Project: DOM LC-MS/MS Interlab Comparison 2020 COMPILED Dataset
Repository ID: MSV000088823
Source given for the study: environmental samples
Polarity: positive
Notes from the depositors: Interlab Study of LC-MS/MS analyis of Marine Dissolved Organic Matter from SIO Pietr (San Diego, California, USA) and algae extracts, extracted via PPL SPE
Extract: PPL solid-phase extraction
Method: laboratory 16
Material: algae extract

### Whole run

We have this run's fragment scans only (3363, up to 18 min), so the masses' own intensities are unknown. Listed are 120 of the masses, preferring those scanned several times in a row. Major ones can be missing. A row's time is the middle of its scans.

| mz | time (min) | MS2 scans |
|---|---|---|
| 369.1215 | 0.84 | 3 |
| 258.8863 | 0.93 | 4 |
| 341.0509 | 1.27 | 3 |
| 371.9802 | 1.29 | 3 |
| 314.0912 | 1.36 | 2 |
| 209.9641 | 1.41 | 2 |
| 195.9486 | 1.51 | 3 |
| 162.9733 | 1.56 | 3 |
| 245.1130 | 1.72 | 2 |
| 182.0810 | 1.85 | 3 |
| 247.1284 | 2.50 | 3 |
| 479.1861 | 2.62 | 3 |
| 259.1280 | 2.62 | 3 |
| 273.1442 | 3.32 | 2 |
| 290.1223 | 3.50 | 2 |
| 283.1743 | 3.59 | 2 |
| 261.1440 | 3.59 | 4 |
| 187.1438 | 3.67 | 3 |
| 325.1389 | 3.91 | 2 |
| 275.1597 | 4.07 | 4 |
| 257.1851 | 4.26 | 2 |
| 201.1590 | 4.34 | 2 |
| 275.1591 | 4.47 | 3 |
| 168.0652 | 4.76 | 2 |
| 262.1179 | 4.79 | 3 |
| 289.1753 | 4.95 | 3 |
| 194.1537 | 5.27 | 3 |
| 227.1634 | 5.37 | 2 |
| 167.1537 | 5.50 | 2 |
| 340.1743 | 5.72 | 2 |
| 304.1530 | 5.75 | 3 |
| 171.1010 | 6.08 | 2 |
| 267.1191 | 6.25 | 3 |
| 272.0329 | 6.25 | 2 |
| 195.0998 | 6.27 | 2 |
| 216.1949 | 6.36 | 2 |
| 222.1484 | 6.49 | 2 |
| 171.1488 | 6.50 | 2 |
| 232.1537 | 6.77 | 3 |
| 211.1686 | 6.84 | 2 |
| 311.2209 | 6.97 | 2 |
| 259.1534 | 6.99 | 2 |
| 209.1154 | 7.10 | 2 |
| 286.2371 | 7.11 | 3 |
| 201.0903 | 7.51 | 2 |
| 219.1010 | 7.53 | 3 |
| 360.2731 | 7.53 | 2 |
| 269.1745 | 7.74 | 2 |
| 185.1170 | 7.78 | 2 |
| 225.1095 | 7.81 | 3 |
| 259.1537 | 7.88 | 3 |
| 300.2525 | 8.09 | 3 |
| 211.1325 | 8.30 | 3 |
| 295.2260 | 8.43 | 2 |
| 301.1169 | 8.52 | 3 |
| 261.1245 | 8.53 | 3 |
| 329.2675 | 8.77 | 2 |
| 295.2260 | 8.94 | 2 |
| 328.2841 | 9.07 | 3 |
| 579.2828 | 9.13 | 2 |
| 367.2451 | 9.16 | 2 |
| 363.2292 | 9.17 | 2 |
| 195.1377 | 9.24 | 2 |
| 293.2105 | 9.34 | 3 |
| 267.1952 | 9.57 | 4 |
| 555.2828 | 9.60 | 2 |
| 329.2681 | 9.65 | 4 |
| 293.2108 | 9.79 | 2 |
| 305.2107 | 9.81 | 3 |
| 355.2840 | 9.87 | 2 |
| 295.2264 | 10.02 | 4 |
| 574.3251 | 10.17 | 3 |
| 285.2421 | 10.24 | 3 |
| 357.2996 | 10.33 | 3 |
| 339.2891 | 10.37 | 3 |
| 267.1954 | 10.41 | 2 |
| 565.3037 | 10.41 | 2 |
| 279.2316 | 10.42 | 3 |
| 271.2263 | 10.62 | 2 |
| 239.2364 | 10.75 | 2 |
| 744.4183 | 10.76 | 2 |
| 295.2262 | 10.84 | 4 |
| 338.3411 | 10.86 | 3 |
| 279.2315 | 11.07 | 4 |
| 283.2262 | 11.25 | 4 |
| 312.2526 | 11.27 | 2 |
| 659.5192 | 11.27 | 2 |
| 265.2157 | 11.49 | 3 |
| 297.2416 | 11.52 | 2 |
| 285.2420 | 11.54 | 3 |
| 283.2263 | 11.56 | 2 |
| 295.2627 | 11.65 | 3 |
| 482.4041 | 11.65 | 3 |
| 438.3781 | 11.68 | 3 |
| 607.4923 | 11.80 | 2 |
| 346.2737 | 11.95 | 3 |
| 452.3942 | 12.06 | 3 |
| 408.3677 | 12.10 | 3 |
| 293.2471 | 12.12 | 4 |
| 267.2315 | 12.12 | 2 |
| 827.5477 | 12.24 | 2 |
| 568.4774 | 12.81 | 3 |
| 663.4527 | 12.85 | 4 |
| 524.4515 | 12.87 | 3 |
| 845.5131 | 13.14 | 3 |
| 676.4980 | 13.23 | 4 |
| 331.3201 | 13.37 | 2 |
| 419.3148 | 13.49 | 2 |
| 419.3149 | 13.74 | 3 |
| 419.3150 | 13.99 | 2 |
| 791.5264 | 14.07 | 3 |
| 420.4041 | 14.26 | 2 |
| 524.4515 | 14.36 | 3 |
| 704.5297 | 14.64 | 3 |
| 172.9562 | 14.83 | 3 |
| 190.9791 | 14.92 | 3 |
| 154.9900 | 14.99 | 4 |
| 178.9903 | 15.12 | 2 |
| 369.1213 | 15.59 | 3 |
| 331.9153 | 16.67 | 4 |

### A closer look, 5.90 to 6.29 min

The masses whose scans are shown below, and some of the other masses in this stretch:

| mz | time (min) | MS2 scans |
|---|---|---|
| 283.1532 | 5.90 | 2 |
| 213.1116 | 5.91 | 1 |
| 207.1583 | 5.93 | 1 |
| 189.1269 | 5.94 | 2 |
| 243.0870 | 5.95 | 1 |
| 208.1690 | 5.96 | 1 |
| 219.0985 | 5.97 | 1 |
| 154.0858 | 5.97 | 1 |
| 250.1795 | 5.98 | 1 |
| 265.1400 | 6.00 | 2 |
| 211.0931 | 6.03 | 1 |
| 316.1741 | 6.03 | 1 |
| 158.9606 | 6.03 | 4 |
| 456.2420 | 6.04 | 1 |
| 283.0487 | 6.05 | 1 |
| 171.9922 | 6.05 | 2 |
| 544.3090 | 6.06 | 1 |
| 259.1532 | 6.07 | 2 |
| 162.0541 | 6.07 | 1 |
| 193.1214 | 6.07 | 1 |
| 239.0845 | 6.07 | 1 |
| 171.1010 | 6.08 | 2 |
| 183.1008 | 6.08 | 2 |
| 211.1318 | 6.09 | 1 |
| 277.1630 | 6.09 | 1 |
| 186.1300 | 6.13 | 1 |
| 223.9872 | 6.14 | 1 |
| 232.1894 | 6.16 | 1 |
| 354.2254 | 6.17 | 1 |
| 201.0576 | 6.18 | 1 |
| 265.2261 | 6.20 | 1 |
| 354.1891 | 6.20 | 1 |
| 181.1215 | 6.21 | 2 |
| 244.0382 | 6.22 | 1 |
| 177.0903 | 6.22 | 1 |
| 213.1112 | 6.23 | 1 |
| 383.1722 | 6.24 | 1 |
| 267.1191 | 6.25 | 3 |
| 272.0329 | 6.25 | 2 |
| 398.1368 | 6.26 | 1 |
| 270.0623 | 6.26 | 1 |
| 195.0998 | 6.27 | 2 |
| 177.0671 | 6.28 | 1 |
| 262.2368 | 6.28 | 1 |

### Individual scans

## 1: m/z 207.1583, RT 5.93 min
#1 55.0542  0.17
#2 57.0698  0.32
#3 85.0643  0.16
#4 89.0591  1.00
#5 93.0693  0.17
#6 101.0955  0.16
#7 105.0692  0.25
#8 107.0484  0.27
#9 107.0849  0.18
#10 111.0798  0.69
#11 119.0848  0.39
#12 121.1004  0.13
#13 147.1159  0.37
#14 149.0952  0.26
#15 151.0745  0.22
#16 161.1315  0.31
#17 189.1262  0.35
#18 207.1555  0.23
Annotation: [M+H]+ of C10H22O4; a weak lead is Triethylene glycol monobutyl ether, CCCCOCCOCCOCCO or something close to it. Confidence 0.59. Likely class: Organooxygen compounds.
Fragment ions:
  121.1004 = C9H13+
  119.0848 = C9H11+
  111.0798 = C7H11O+
  107.0849 = C8H11+
  105.0692 = C8H9+
  101.0955 = C6H13O+ (loss of C4H10O3)
  93.0693 = C7H9+
  89.0591 = C4H9O2+ (loss of C6H14O2)
  85.0643 = C5H9O+
  57.0698 = C4H9+ (loss of C6H14O4)
  55.0542 = C4H7+

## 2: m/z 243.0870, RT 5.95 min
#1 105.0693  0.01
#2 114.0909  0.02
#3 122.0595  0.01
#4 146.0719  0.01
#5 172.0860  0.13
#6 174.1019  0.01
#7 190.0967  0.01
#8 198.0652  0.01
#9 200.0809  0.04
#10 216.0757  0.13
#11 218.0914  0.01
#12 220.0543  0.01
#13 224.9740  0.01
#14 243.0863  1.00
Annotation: C12H10N4O2, seen as [M+H]+. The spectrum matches lumichrome, c12nc(O)nc(O)c1nc1cc(C)c(C)cc1n2 (MSI level 2). (Pteridines and derivatives).
Fragment ions:
  243.0863 = C12H11N4O2+ (precursor)
  216.0757 = C11H10N3O2+ (loss of HCN)
  200.0809 = C11H10N3O+ (loss of HNCO)
  198.0652 = C11H8N3O+ (loss of CH3NO)
  172.0860 = C10H10N3+ (loss of C2HNO2)

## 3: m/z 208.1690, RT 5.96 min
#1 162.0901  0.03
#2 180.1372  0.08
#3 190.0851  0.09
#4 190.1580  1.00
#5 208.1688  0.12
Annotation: Ion C13H22NO+, likely [M+H]+ of C13H21NO; structure open. Confidence 0.95.
Fragment ions:
  208.1688 = C13H22NO+ (precursor)
  190.1580 = C13H20N+ (loss of H2O)
  180.1372 = C11H18NO+ (loss of C2H4)
Candidates for C13H21NO [M+H]+, with the chance of each:
  2-(pentan-2-ylamino)-1-phenylethanol, CCCC(C)NCC(O)c1ccccc1 0.06
  2-(pentylamino)-1-phenylethanol, CCCCCNCC(O)c1ccccc1 0.03
  2-(3-methylbutylamino)-1-phenylethanol, CC(C)CCNCC(O)c1ccccc1 0.03
  something else 0.88

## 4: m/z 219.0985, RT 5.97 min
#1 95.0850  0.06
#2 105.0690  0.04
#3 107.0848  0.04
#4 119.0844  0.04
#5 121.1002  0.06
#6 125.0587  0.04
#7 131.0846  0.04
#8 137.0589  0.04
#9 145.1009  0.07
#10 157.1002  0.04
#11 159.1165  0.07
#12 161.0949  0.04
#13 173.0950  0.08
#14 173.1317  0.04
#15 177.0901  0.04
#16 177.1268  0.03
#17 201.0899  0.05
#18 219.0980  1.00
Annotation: Ion C11H16NaO3+, likely [M+Na]+ of C11H16O3; structure open. Confidence 0.74.
Fragment ions:
  219.0980 = C11H16NaO3+ (precursor)
  177.0901 = C11H13O2+
  161.0949 = C11H13O+
  145.1009 = C11H13+
  137.0589 = C8H9O2+ (loss of C3H7NaO)
  131.0846 = C10H11+
  125.0587 = C7H9O2+ (loss of C4H7NaO)
  121.1002 = C9H13+ (loss of C2H3NaO3)
  119.0844 = C9H11+ (loss of C2H5NaO3)
  107.0848 = C8H11+ (loss of C3H5NaO3)
  105.0690 = C8H9+ (loss of C3H7NaO3)
  95.0850 = C7H11+ (loss of C4H5NaO3)

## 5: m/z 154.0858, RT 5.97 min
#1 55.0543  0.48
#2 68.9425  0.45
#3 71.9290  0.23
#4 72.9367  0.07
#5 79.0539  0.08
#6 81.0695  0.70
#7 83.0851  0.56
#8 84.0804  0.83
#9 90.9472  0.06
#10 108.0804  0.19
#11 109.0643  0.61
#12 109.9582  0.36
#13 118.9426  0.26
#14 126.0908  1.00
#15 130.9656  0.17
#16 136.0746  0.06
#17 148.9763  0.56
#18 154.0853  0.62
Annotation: Composition C8H12NO2+; not identified further. Confidence 1.00.
Fragment ions:
  154.0853 = C8H12NO2+ (precursor)
  136.0746 = C8H10NO+ (loss of H2O)
  126.0908 = C7H12NO+ (loss of CO)
  109.0643 = C7H9O+ (loss of CH3NO)
  108.0804 = C7H10N+ (loss of CH2O2)
  84.0804 = C5H10N+ (loss of C3H2O2)
  83.0851 = C6H11+ (loss of C2HNO2)
  81.0695 = C6H9+ (loss of C2H3NO2)
  79.0539 = C6H7+ (loss of C2H5NO2)
  55.0543 = C4H7+ (loss of C4H5NO2)

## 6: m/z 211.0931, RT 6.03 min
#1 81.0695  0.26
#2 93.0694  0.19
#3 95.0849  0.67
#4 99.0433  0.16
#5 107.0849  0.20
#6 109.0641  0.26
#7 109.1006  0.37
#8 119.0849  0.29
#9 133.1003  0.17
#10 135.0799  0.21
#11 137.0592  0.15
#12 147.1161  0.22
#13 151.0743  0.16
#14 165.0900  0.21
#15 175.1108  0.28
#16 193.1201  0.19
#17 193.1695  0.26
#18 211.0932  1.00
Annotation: Tentative composition C9H16NaO4+. A better scan would help confirm this. Confidence 0.71.
Fragment ions:
  211.0932 = C9H16NaO4+ (precursor)
  151.0743 = C9H11O2+
  137.0592 = C8H9O2+
  135.0799 = C9H11O+
  119.0849 = C9H11+
  109.1006 = C8H13+ (loss of CH3NaO4)
  109.0641 = C7H9O+
  107.0849 = C8H11+
  99.0433 = C5H7O2+ (loss of C4H9NaO2)
  95.0849 = C7H11+ (loss of C2H5NaO4)
  93.0694 = C7H9+
  81.0695 = C6H9+ (loss of C3H7NaO4)

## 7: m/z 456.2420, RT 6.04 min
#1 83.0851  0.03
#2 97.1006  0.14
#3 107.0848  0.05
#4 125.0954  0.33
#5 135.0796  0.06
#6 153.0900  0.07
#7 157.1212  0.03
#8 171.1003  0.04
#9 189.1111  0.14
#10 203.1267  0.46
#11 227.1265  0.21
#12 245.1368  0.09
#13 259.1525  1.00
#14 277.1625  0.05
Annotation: Ion C19H38NO11+, likely [M+NH4]+ of C19H34O11; structure open. Confidence 1.00. Likely class: Glycerolipids.
Fragment ions:
  259.1525 = C13H23O5+ (loss of C6H15NO6)
  245.1368 = C12H21O5+
  227.1265 = C12H19O4+
  203.1267 = C10H19O4+
  189.1111 = C9H17O4+
  171.1003 = C9H15O3+
  153.0900 = C9H13O2+
  135.0796 = C9H11O+
  125.0954 = C8H13O+
  107.0848 = C8H11+
  97.1006 = C7H13+

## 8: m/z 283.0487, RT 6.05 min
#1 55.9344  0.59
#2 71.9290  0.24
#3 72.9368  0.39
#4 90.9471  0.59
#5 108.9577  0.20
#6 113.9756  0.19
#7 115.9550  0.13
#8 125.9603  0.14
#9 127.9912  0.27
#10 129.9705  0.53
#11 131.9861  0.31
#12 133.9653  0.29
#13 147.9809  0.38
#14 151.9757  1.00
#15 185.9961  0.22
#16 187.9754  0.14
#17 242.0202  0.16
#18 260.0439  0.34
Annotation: Reads as inorganic or metal-containing ion. Confidence 0.80.

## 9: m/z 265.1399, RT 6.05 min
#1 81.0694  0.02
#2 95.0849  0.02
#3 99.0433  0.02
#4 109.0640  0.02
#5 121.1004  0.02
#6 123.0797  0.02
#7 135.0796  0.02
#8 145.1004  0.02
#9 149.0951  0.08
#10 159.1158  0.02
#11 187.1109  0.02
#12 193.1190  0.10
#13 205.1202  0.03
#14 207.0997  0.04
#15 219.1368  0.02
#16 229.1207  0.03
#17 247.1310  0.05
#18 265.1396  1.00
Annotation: Ion C13H22NaO4+, likely [M+Na]+ of C13H22O4; structure open. Confidence 0.76.
Fragment ions:
  265.1396 = C13H22NaO4+ (precursor)
  205.1202 = C11H18NaO2+ (loss of C2H4O2)
  193.1190 = C10H18NaO2+ (loss of C3H4O2)
  187.1109 = C13H15O+
  159.1158 = C12H15+
  149.0951 = C10H13O+
  145.1004 = C11H13+
  135.0796 = C9H11O+
  123.0797 = C8H11O+ (loss of C5H11NaO3)
  121.1004 = C9H13+ (loss of C4H9NaO4)
  109.0640 = C7H9O+ (loss of C6H13NaO3)
  99.0433 = C5H7O2+ (loss of C8H15NaO2)
  95.0849 = C7H11+ (loss of C6H11NaO4)
  81.0694 = C6H9+ (loss of C7H13NaO4)

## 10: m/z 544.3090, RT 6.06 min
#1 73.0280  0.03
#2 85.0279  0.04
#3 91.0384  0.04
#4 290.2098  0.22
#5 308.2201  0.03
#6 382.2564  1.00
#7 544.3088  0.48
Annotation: Tentative composition C27H46NO10+. Confidence 0.68.
Fragment ions:
  544.3088 = C27H46NO10+ (precursor)
  382.2564 = C21H36NO5+ (loss of C6H10O5)
  290.2098 = C18H28NO2+
  91.0384 = C3H7O3+

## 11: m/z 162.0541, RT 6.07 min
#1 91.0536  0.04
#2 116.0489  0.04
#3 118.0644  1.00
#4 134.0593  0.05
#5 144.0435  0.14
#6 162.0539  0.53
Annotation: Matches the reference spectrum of Indole-3-carboxylic acid. Formula C9H7NO2, ion [M+H]+, structure O=C(O)c1c[nH]c2ccccc12. Compound class: Organoheterocyclic compounds > Indoles and derivatives.
Fragment ions:
  162.0539 = C9H8NO2+ (precursor)
  144.0435 = C9H6NO+ (loss of H2O)
  134.0593 = C8H8NO+ (loss of CO)
  118.0644 = C8H8N+ (loss of CO2)
  116.0489 = C8H6N+ (loss of CH2O2)
  91.0536 = C7H7+ (loss of C2HNO2)

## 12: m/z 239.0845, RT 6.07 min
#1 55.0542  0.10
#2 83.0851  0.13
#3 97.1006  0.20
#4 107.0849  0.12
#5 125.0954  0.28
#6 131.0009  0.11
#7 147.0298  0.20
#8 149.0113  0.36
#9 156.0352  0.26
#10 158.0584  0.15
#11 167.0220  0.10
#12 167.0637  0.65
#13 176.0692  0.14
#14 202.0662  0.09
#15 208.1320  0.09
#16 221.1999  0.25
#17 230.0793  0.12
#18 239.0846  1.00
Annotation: By mass alone: 107.0849 C8H11+, 97.1006 C7H13+, 83.0851 C6H11+, 55.0542 C4H7+.

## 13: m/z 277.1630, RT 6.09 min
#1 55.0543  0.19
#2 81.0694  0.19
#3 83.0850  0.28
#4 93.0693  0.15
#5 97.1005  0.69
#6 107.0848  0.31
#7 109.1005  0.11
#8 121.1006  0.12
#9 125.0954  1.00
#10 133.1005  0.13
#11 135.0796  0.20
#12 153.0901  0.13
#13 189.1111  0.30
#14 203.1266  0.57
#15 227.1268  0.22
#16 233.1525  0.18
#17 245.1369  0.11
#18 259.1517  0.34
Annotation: Ion C13H25O6+, likely [M+H]+ of C13H24O6; structure open. Confidence 0.96.
Fragment ions:
  245.1369 = C12H21O5+ (loss of CH4O)
  227.1268 = C12H19O4+
  203.1266 = C10H19O4+ (loss of C3H6O2)
  189.1111 = C9H17O4+ (loss of C4H8O2)
  135.0796 = C9H11O+
  133.1005 = C10H13+
  125.0954 = C8H13O+ (loss of C5H12O5)
  121.1006 = C9H13+
  109.1005 = C8H13+ (loss of C5H12O6)
  107.0848 = C8H11+
  97.1005 = C7H13+ (loss of C6H12O6)
  93.0693 = C7H9+
  83.0850 = C6H11+ (loss of C7H14O6)
  81.0694 = C6H9+ (loss of C7H16O6)
  55.0543 = C4H7+
Candidates for C13H24O6 [M+H]+, with the chance of each:
  9-O-(2,3-dihydroxypropyl) 1-O-methyl nonanedioate, COC(=O)CCCCCCCC(=O)OCC(O)CO (in silico) 0.14
  something else 0.86

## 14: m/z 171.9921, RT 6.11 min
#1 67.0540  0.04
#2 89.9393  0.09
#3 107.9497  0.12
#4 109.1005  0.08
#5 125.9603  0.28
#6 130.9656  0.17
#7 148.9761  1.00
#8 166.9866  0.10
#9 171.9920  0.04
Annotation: Reads as inorganic or metal-containing ion. Confidence 0.80.

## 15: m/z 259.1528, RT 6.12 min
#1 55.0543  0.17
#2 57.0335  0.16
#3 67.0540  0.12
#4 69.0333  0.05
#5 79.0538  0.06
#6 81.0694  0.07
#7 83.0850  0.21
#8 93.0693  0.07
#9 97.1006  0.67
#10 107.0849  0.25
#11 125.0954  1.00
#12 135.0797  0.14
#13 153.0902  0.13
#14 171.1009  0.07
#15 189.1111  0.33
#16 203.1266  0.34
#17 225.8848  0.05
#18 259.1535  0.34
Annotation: Comes out with scan 13, and together they fit one molecule, C13H24O6, as [M+H]+ there and [M+H-H2O]+ here. So this ion is probably C13H23O5+.
Fragment ions:
  259.1535 = C13H23O5+ (precursor)
  203.1266 = C10H19O4+ (loss of C3H4O)
  189.1111 = C9H17O4+ (loss of C4H6O)
  171.1009 = C9H15O3+ (loss of C4H8O2)
  153.0902 = C9H13O2+ (loss of C4H10O3)
  135.0797 = C9H11O+
  125.0954 = C8H13O+ (loss of C5H10O4)
  107.0849 = C8H11+ (loss of C5H12O5)
  97.1006 = C7H13+ (loss of C6H10O5)
  93.0693 = C7H9+ (loss of C6H14O5)
  83.0850 = C6H11+ (loss of C7H12O5)
  81.0694 = C6H9+ (loss of C7H14O5)
  79.0538 = C6H7+ (loss of C7H16O5)
  69.0333 = C4H5O+ (loss of C9H18O4)
  67.0540 = C5H7+ (loss of C8H16O5)
  57.0335 = C3H5O+
  55.0543 = C4H7+
Candidates for C13H22O5 [M+H]+, with the chance of each:
  COC(=O)CCCCCCCC(=O)OCC1CO1 (in silico) 0.05
  9-[(3-methyloxiran-2-yl)methoxy]-9-oxononanoic acid, CC1OC1COC(=O)CCCCCCCC(=O)O 0.04
  10-(oxiran-2-ylmethoxy)-10-oxodecanoic acid, O=C(O)CCCCCCCCC(=O)OCC1CO1 0.03
  something else 0.88

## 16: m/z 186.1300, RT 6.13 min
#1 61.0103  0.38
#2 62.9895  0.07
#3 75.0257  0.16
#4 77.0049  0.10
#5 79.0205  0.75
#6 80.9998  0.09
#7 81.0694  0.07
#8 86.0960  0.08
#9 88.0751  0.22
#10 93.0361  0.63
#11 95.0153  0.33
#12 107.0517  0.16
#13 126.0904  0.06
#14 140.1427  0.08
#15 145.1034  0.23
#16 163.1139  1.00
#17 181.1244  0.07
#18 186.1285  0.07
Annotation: By mass alone: 140.1427 C9H18N+, 86.0960 C5H12N+, 81.0694 C6H9+.

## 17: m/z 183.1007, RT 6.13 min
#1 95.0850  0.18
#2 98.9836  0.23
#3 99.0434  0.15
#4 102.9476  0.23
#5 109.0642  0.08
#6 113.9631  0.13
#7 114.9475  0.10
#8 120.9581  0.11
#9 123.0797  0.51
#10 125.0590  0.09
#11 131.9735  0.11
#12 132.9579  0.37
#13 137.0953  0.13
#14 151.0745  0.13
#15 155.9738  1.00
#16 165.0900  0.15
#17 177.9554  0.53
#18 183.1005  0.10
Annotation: Composition C10H15O3+; not identified further. Some main peaks are unassigned, so the spectrum may be mixed.

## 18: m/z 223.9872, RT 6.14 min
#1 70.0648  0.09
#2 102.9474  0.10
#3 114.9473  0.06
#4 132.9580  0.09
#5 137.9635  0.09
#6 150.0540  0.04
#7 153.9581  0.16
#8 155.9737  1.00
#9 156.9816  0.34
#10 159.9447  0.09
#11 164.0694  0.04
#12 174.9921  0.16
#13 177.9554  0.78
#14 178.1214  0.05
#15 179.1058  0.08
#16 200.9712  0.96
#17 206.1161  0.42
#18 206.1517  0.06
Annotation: Reads as inorganic or metal-containing ion. Confidence 0.80.

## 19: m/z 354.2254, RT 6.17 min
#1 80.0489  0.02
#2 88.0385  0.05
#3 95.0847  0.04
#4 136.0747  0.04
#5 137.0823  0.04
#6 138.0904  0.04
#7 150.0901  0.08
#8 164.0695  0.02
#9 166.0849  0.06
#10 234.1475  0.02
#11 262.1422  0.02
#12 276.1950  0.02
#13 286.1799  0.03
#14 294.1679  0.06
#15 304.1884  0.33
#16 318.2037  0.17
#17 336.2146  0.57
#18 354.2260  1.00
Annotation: Ion C19H32NO5+, likely [M+H]+ of C19H31NO5; structure open. Confidence 0.94.
Fragment ions:
  354.2260 = C19H32NO5+ (precursor)
  336.2146 = C19H30NO4+ (loss of H2O)
  294.1679 = C16H24NO4+ (loss of C3H8O)
  286.1799 = C18H24NO2+
  166.0849 = C9H12NO2+ (loss of C10H20O3)
  150.0901 = C9H12NO+
  138.0904 = C8H12NO+
  136.0747 = C8H10NO+
  95.0847 = C7H11+
  88.0385 = C3H6NO2+
  80.0489 = C5H6N+

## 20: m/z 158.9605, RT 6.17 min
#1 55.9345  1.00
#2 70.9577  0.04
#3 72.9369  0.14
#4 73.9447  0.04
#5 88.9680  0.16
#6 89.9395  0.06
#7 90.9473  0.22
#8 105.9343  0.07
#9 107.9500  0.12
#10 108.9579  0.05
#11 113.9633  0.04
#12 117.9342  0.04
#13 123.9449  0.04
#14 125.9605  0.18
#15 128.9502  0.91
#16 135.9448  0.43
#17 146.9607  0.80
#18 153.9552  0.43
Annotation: Reads as inorganic or metal-containing ion. Confidence 0.80.

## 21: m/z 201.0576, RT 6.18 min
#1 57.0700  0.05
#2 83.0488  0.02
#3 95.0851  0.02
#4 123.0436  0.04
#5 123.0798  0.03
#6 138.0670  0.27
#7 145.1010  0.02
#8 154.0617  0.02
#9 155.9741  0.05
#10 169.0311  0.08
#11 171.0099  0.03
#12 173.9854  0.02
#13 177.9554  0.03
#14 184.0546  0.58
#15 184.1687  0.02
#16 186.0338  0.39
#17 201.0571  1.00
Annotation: Ion C9H13O3S+, likely [M+H]+ of C9H12O3S; structure open. Confidence 0.96.
Fragment ions:
  201.0571 = C9H13O3S+ (precursor)
  186.0338 = C8H10O3S+•
  184.0546 = C9H12O2S+•
  171.0099 = C7H7O3S+ (loss of C2H6)
  169.0311 = C8H9O2S+ (loss of CH4O)
  138.0670 = C8H10O2+•
  123.0798 = C8H11O+ (loss of CH2O2S)
  123.0436 = C7H7O2+ (loss of C2H6OS)
  95.0851 = C7H11+ (loss of C2H2O3S)
  57.0700 = C4H9+ (loss of C5H4O3S)
Candidates for C9H12O3S [M+H]+, with the chance of each:
  1,4-dimethoxy-2-methylsulfinylbenzene, COc1ccc(OC)c(S(C)=O)c1 0.06
  1,2-dimethoxy-4-methylsulfinylbenzene, COc1ccc(S(C)=O)cc1OC 0.06
  something else 0.88

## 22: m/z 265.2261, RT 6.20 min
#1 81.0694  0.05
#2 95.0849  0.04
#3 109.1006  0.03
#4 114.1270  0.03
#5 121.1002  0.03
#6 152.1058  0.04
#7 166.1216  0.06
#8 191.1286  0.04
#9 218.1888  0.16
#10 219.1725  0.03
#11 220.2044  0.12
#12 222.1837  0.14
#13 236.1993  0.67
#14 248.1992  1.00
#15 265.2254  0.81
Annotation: Composition C16H29N2O+; not identified further. Confidence 0.94.
Fragment ions:
  265.2254 = C16H29N2O+ (precursor)
  248.1992 = C16H26NO+ (loss of NH3)
  236.1993 = C15H26NO+ (loss of CH3N)
  222.1837 = C14H24NO+ (loss of C2H5N)
  220.2044 = C15H26N+ (loss of CH3NO)
  218.1888 = C15H24N+ (loss of CH5NO)
  166.1216 = C10H16NO+ (loss of C6H13N)
  95.0849 = C7H11+ (loss of C9H18N2O)
  81.0694 = C6H9+ (loss of C10H20N2O)

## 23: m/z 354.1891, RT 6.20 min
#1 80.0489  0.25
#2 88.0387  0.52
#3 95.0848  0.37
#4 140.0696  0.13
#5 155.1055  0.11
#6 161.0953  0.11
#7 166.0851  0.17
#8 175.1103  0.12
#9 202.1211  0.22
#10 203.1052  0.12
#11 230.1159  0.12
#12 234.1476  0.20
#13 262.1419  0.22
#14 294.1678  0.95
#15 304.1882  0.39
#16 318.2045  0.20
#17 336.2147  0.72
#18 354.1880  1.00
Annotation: Precursor loses C2H4O2 to 294.1678. By mass alone: 95.0848 C7H11+, 88.0387 C3H6NO2+, 80.0489 C5H6N+.

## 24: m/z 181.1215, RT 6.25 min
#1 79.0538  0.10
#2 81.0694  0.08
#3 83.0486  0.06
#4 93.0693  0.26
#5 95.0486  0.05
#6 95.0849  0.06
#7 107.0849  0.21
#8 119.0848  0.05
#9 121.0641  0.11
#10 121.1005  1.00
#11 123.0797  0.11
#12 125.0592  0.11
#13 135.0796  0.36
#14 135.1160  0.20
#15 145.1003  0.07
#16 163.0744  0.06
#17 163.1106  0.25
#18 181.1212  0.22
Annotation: Composition C11H17O2+; not identified further. Confidence 1.00.
Fragment ions:
  181.1212 = C11H17O2+ (precursor)
  163.1106 = C11H15O+ (loss of H2O)
  145.1003 = C11H13+ (loss of 2 H2O)
  135.1160 = C10H15+ (loss of CH2O2)
  135.0796 = C9H11O+ (loss of C2H6O)
  125.0592 = C7H9O2+ (loss of C4H8)
  123.0797 = C8H11O+ (loss of C3H6O)
  121.1005 = C9H13+ (loss of C2H4O2)
  121.0641 = C8H9O+ (loss of C3H8O)
  119.0848 = C9H11+ (loss of C2H6O2)
  107.0849 = C8H11+ (loss of C3H6O2)
  95.0849 = C7H11+ (loss of C4H6O2)
  95.0486 = C6H7O+ (loss of C5H10O)
  93.0693 = C7H9+ (loss of C4H8O2)
  83.0486 = C5H7O+ (loss of C6H10O)
  81.0694 = C6H9+ (loss of C5H8O2)
  79.0538 = C6H7+ (loss of C5H10O2)

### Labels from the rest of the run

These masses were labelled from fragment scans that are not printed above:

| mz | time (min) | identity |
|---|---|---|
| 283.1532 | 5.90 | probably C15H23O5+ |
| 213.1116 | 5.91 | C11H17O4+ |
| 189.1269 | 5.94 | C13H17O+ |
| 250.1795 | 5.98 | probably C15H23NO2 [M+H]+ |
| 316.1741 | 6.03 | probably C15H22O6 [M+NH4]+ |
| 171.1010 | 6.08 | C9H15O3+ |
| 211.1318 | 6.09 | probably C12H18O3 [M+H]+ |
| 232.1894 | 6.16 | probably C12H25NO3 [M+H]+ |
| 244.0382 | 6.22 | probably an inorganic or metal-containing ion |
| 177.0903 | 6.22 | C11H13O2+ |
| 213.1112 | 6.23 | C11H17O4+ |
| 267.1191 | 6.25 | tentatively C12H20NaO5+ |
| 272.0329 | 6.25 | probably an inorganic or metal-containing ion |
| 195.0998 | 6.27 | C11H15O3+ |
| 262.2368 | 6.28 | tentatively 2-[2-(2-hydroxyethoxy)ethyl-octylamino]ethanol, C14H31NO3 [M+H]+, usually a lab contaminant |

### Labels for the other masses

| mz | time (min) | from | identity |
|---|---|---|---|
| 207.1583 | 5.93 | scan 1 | tentatively Triethylene glycol monobutyl ether or an isomer, C10H22O4 [M+H]+, usually a lab contaminant |
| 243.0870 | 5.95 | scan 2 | putatively lumichrome, C12H10N4O2 [M+H]+ |
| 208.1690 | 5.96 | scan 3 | probably C13H21NO [M+H]+ |
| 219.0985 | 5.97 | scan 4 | probably C11H16O3 [M+Na]+ |
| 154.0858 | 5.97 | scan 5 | C8H12NO2+ |
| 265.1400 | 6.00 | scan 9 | probably C13H22O4 [M+Na]+ |
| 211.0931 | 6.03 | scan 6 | tentatively C9H16NaO4+ |
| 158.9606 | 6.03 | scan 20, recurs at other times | probably an inorganic or metal-containing ion (perhaps background, or a peak's tail) |
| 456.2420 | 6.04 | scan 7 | probably C19H34O11 [M+NH4]+ |
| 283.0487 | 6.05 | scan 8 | probably an inorganic or metal-containing ion |
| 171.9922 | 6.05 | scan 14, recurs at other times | probably an inorganic or metal-containing ion (perhaps background, or a peak's tail) |
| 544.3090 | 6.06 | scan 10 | tentatively C27H46NO10+ |
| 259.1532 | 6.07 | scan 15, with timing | probably [M+H-H2O]+ of the molecule that gives 277.1630 (C13H24O6) |
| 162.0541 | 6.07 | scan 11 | putatively Indole-3-carboxylic acid, C9H7NO2 [M+H]+ |
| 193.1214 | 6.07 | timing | probably [M+H-H2O]+ of the molecule that gives 211.1318 (C12H18O3) |
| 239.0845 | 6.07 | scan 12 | no label |
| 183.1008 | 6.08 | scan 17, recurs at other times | probably C10H15O3+ (the spectrum may be mixed) (perhaps background, or a peak's tail) |
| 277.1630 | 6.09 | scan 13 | probably C13H24O6 [M+H]+ |
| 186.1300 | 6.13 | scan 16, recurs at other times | no label (perhaps background, or a peak's tail) |
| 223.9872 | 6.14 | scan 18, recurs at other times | probably an inorganic or metal-containing ion (perhaps background, or a peak's tail) |
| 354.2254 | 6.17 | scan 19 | probably C19H31NO5 [M+H]+ |
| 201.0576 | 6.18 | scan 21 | probably C9H12O3S [M+H]+ |
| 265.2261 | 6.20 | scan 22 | C16H29N2O+ |
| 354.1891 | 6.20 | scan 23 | no label |
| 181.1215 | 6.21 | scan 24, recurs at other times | C11H17O2+ (perhaps background, or a peak's tail) |
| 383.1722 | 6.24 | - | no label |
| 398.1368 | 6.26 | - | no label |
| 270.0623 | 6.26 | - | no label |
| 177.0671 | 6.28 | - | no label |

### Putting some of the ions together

- At 6.09 min, 2 masses probably come from one molecule, C12H18O3: 211.1318 [M+H]+ and 193.1214 [M+H-H2O]+.
- At 6.09 min, 2 masses probably come from one molecule, C13H24O6: 277.1630 [M+H]+ and 259.1532 [M+H-H2O]+.